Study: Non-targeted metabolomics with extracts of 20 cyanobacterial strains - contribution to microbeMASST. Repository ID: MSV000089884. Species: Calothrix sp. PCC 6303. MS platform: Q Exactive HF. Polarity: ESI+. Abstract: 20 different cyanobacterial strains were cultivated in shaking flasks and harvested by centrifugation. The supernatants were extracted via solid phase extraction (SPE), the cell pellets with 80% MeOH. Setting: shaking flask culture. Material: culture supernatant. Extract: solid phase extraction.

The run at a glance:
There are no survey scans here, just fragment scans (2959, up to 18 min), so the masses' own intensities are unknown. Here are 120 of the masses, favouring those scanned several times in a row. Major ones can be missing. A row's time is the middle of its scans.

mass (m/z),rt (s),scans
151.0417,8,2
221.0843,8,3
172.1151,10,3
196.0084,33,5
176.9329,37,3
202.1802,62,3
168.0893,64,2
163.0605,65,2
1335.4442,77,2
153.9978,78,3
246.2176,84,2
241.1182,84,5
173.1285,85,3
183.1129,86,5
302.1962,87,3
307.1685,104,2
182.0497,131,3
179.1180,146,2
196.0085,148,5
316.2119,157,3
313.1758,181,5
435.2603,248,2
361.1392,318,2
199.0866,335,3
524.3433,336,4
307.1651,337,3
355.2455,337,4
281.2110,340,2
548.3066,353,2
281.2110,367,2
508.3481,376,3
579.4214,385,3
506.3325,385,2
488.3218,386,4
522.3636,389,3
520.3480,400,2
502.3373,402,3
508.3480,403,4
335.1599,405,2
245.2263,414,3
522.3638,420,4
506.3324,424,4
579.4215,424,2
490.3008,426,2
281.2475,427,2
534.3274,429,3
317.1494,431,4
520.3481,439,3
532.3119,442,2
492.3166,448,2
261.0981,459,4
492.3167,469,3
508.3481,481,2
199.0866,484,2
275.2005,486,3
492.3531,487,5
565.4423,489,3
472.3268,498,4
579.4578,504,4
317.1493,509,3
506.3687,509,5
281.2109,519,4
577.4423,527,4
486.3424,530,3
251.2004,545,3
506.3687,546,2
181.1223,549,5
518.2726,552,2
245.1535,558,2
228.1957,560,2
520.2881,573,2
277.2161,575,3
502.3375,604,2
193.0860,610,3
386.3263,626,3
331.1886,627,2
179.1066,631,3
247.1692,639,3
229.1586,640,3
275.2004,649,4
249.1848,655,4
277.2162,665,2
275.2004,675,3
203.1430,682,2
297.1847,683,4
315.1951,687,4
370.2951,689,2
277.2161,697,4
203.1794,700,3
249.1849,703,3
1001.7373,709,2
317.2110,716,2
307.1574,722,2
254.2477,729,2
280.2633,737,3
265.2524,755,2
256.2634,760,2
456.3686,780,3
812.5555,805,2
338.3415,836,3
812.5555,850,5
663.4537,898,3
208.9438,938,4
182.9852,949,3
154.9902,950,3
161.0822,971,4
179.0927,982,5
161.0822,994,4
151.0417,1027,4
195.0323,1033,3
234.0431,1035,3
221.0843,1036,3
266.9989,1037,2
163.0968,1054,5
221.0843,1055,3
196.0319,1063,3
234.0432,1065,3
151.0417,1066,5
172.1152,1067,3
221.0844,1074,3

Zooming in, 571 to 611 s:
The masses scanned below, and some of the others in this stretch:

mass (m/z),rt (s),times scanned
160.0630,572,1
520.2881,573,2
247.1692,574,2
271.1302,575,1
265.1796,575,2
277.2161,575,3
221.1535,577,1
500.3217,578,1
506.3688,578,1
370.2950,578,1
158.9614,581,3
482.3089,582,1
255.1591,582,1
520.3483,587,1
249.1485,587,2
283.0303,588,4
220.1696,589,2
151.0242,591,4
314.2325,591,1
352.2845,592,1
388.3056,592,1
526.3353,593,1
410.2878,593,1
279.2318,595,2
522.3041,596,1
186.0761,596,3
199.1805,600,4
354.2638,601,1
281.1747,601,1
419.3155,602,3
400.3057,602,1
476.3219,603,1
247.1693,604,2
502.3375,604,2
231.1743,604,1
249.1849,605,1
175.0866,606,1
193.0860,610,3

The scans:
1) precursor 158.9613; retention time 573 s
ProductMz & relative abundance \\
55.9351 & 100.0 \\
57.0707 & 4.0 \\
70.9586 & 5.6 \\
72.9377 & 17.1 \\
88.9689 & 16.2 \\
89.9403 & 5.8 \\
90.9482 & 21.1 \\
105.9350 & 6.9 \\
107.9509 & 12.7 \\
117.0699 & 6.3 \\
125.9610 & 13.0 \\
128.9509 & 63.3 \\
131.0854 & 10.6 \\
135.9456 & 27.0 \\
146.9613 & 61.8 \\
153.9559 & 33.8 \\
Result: Likely salt cluster ion.

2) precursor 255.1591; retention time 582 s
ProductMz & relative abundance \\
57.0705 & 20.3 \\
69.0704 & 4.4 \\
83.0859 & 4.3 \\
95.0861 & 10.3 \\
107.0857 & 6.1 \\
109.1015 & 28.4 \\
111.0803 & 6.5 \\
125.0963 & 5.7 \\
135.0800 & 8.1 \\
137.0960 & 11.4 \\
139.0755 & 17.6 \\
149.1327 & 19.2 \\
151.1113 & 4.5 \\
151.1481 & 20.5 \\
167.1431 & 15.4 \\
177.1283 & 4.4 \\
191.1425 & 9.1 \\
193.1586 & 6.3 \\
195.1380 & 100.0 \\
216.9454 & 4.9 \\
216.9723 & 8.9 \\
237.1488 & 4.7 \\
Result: Assigned ions: 195.1380 C12H19O2+, 151.1481 C11H19+, 109.1015 C8H13+, 57.0705 C4H9+. C14H23O4+; most likely C14H22O4 as [M+H]+. No structure assigned.

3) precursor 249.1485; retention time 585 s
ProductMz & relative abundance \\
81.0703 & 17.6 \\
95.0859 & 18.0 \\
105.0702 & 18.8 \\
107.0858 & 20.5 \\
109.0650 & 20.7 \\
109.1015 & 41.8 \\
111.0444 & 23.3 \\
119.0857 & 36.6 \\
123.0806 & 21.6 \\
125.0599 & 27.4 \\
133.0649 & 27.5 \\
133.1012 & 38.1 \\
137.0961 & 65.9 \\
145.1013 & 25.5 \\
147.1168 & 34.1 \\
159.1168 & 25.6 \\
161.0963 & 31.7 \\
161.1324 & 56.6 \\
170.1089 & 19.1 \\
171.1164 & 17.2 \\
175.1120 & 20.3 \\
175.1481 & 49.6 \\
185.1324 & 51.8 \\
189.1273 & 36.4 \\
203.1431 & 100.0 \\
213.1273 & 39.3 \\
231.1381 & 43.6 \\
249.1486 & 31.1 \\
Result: C15H21O3+; most likely C15H20O3 as [M+H]+. No structure assigned. Class: Prenol lipids.

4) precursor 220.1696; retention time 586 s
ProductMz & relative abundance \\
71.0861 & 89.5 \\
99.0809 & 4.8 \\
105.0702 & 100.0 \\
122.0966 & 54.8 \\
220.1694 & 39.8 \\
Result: C14H22NO+; most likely C14H21NO as [M+H]+. No structure assigned. Class: Fatty Acyls.
Ranked candidates for C14H21NO [M+H]+:
3-methyl-N-(2-phenylethyl)pentanamide, CCC(C)CC(=O)NCCc1ccccc1, p=13%
Phenylethylamide 219.2, CCCCCC(=O)NCCc1ccccc1, p=9%
none of these, p=78%

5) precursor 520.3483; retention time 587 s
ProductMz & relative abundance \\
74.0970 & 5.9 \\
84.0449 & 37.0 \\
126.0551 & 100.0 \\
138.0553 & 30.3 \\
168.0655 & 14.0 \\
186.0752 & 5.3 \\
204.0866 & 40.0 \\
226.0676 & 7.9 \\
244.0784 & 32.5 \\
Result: Best ion formula, uncertain: C26H50NO9+. This ion alone may not settle the call.

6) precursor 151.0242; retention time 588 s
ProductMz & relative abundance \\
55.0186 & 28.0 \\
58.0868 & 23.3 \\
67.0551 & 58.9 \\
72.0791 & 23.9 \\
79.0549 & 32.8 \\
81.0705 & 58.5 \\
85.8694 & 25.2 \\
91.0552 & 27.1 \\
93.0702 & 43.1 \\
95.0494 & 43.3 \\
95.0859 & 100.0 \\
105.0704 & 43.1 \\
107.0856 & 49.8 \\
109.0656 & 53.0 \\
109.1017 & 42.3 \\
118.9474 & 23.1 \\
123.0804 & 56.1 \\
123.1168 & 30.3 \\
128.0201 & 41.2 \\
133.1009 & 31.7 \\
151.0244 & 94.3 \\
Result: Not annotated.

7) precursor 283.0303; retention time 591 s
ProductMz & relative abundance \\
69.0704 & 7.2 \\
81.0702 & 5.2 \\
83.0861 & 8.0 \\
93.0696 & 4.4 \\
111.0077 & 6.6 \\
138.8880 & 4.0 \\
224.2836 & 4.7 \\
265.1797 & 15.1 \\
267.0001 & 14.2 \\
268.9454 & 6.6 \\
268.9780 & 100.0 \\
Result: Fragments with one fitting formula: 81.0702 C6H9+, 69.0704 C5H9+.

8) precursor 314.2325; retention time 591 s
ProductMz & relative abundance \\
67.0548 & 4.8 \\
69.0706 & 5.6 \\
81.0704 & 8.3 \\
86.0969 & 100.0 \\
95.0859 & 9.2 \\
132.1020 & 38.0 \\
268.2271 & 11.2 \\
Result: Level 3: related to FA 12:1 amide of leucine, with +O -CH2 (+1.9793 Da). 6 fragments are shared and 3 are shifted. That gives C17H31NO4 ([M+H]+).

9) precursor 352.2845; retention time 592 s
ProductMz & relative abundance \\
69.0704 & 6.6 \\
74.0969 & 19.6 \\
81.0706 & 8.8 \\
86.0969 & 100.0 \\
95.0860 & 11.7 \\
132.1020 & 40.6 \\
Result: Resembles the [M+H]+ spectrum of FA 13:1 amide of leucine (m/z 326.2690); the precursor differs by +C2H2. 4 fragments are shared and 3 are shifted. Likely C21H37NO3, observed as [M+H]+. Probably C2H2 more (two carbons and a double bond); the site is not known. The formula is firmer than the structure.

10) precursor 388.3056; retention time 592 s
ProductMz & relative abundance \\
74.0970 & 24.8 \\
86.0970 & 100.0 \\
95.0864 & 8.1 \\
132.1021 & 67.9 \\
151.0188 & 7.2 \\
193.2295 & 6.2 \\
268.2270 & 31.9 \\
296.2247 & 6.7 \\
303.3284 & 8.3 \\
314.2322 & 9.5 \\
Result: Peaks explained: 268.2270 C16H30NO2+, 132.1021 C6H14NO2+, 86.0970 C5H12N+, 74.0970 C4H12N+. Ion formula C21H42NO5+; adduct and structure open. Class: Carboxylic acids and derivatives.

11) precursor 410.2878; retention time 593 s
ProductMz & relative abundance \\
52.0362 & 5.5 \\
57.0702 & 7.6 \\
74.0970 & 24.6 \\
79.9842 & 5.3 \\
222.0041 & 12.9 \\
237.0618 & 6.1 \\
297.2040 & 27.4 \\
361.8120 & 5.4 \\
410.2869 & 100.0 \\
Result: Ion formula C21H41NNaO5+; adduct and structure open. Class: Carboxylic acids and derivatives. This ion alone may not settle the call.

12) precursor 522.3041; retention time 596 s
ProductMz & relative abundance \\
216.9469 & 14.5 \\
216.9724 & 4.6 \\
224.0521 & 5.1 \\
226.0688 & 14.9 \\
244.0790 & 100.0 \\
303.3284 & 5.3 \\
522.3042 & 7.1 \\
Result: Fragment formulas: 244.0790 C8H15NNaO6+, 226.0688 C8H13NNaO5+. Best ion formula, uncertain: C26H45NNaO8+. Class: Organooxygen compounds.

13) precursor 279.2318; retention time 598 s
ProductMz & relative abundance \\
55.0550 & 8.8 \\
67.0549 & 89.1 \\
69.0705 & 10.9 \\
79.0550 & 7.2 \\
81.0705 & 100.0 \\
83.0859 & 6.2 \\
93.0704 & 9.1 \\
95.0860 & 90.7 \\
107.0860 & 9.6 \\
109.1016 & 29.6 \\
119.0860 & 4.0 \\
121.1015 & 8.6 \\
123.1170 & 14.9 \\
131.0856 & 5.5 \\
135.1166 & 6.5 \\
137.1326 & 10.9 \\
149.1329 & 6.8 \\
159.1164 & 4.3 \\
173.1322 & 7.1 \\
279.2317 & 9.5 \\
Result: Ion formula C18H31O2+; adduct and structure open. Class: Fatty Acyls.

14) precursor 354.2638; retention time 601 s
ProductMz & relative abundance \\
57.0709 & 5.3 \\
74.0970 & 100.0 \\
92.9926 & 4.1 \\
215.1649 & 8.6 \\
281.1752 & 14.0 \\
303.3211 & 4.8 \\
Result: Ion formula C20H36NO4+; adduct and structure open.

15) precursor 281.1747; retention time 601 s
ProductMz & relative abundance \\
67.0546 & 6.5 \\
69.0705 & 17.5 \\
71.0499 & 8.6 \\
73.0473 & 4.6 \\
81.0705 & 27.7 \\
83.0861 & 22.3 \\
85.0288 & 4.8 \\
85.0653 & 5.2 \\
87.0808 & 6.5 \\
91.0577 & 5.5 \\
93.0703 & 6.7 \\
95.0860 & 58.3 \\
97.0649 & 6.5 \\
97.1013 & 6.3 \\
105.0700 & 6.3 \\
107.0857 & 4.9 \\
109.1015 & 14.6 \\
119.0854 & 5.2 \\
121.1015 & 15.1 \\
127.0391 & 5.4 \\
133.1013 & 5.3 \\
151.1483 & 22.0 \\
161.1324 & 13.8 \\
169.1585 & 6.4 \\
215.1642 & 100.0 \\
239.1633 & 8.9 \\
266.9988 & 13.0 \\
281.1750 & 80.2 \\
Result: Ion formula C16H25O4+; adduct and structure open.

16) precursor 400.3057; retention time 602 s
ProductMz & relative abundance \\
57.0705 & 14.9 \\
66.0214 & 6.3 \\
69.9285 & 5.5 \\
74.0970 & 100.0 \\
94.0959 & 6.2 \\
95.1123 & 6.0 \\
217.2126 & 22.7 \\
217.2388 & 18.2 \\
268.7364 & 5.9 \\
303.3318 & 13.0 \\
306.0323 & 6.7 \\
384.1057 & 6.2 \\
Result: Ion formula C22H42NO5+; adduct and structure open. This ion alone may not settle the call.

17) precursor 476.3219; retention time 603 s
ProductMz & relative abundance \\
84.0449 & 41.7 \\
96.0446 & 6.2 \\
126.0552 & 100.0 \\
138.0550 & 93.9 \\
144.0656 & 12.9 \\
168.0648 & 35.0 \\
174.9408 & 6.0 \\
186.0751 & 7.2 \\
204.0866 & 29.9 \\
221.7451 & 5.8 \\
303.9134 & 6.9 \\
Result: Ion formula C24H46NO8+; adduct and structure open. This scan alone may not settle the call.

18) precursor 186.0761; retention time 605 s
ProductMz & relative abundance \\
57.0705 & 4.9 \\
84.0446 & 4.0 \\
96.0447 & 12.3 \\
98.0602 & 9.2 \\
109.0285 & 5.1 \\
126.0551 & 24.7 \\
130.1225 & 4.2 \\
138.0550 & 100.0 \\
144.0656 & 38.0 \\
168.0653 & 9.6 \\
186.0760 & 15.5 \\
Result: Ion formula C8H12NO4+; adduct and structure open. Class: Organooxygen compounds.

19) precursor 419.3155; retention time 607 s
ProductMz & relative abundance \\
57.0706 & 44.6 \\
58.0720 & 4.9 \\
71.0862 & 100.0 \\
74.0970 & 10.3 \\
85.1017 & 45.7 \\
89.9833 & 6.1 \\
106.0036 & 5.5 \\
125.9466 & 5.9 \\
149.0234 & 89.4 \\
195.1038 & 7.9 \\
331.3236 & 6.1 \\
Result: Fragments with one fitting formula: 85.1017 C6H13+, 74.0970 C4H12N+.

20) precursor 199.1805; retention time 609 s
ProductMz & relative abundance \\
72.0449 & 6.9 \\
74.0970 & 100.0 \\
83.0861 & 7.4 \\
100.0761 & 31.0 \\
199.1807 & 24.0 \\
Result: Peaks explained: 100.0761 C5H10NO+, 83.0861 C6H11+, 74.0970 C4H12N+. C11H23N2O+; most likely C11H22N2O as [M+H]+. No structure assigned. Class: Organic carbonic acids and derivatives.
Ranked candidates for C11H22N2O [M+H]+:
3-cyclohexyl-1,1-diethylurea, CCN(CC)C(=O)NC1CCCCC1, p=20%
none of these, p=80%

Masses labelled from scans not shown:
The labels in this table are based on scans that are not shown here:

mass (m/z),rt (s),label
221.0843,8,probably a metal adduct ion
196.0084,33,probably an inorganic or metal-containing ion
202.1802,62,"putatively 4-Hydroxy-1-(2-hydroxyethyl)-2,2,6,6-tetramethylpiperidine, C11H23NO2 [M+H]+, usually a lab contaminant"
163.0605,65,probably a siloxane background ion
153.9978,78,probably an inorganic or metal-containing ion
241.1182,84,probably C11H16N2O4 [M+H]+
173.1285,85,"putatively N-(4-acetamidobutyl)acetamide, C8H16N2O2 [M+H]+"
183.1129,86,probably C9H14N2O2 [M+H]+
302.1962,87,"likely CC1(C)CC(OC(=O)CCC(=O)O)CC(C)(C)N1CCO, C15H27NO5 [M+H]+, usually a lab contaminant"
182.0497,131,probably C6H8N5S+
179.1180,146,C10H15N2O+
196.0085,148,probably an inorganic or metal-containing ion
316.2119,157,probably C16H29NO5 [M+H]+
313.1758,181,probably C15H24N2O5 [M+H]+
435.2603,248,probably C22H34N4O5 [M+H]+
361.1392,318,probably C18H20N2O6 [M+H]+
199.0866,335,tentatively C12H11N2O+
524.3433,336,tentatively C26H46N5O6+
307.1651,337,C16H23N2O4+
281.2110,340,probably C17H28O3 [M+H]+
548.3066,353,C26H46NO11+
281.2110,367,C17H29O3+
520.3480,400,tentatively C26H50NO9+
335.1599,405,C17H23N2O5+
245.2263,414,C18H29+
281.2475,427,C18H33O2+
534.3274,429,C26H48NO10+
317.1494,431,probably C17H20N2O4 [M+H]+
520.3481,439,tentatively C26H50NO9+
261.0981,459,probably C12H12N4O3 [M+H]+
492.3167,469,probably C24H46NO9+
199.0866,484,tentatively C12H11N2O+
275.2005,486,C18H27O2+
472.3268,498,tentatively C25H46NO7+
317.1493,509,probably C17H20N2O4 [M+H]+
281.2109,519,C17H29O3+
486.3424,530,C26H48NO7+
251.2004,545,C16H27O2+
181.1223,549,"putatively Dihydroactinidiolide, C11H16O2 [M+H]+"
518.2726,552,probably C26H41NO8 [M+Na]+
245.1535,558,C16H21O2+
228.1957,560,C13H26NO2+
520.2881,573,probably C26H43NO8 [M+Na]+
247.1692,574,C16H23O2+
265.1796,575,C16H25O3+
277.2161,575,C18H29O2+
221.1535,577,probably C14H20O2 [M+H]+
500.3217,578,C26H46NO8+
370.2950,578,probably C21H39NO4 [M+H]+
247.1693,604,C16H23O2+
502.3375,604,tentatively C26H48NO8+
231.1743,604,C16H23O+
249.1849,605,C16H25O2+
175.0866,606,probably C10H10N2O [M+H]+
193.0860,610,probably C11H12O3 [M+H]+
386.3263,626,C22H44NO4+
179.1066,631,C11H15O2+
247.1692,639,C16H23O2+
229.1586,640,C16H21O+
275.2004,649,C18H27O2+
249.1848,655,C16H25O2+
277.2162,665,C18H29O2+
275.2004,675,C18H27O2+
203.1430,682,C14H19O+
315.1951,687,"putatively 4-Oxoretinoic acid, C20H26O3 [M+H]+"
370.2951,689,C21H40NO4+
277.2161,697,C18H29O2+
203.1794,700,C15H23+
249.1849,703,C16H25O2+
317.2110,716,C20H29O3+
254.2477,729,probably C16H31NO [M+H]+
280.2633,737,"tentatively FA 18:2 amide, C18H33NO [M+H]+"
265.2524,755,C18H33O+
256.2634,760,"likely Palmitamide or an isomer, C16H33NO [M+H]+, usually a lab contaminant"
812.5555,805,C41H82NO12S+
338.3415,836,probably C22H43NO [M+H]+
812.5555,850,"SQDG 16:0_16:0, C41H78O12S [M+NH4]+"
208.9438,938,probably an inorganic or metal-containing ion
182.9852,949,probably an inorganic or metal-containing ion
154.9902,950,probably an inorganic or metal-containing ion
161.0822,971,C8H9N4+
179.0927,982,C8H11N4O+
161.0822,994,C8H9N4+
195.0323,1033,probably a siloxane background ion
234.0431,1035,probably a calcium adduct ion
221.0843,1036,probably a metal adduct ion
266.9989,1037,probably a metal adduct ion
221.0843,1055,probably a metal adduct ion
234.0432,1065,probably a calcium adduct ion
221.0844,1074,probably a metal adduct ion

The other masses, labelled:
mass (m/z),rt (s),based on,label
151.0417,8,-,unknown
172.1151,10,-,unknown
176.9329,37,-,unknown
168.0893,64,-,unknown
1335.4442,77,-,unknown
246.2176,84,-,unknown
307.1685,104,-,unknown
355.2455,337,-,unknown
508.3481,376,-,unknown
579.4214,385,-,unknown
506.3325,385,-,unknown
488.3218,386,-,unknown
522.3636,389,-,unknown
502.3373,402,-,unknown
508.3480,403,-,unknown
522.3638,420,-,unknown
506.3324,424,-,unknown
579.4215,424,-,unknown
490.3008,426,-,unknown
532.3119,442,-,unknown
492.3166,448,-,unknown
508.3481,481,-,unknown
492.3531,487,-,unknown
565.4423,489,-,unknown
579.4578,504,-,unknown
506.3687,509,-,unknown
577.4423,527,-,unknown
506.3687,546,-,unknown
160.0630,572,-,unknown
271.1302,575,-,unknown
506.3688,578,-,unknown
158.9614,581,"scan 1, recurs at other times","probably a salt cluster ion (perhaps background, or a peak's tail)"
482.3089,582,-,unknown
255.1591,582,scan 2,probably C14H22O4 [M+H]+
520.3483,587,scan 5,tentatively C26H50NO9+
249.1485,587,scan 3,probably C15H20O3 [M+H]+
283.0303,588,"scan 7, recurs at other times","unknown (perhaps background, or a peak's tail)"
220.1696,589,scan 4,probably C14H21NO [M+H]+
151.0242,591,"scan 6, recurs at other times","unknown (perhaps background, or a peak's tail)"
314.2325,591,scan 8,probably C17H31NO4 [M+H]+
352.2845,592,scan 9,probably C21H37NO3 [M+H]+
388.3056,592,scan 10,C21H42NO5+
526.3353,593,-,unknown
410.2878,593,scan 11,probably C21H41NNaO5+
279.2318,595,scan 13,C18H31O2+
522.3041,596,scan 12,tentatively C26H45NNaO8+
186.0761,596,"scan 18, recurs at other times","C8H12NO4+ (perhaps background, or a peak's tail)"
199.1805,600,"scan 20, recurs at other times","probably C11H22N2O [M+H]+ (perhaps background, or a peak's tail)"
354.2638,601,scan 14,C20H36NO4+
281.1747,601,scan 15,C16H25O4+
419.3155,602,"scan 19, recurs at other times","unknown (perhaps background, or a peak's tail)"
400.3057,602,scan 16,probably C22H42NO5+
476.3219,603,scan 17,probably C24H46NO8+
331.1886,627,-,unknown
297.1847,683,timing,probably [M+H-H2O]+ of the molecule that gives 315.1951 (putatively 4-Oxoretinoic acid)
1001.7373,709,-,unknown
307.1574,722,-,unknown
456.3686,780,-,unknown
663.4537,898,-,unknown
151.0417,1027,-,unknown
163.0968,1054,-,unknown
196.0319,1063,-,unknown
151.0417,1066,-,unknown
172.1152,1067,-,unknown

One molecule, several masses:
- At 687 s, 2 masses probably come from one molecule, putatively 4-Oxoretinoic acid (C20H26O3): 315.1951 [M+H]+ and 297.1847 [M+H-H2O]+.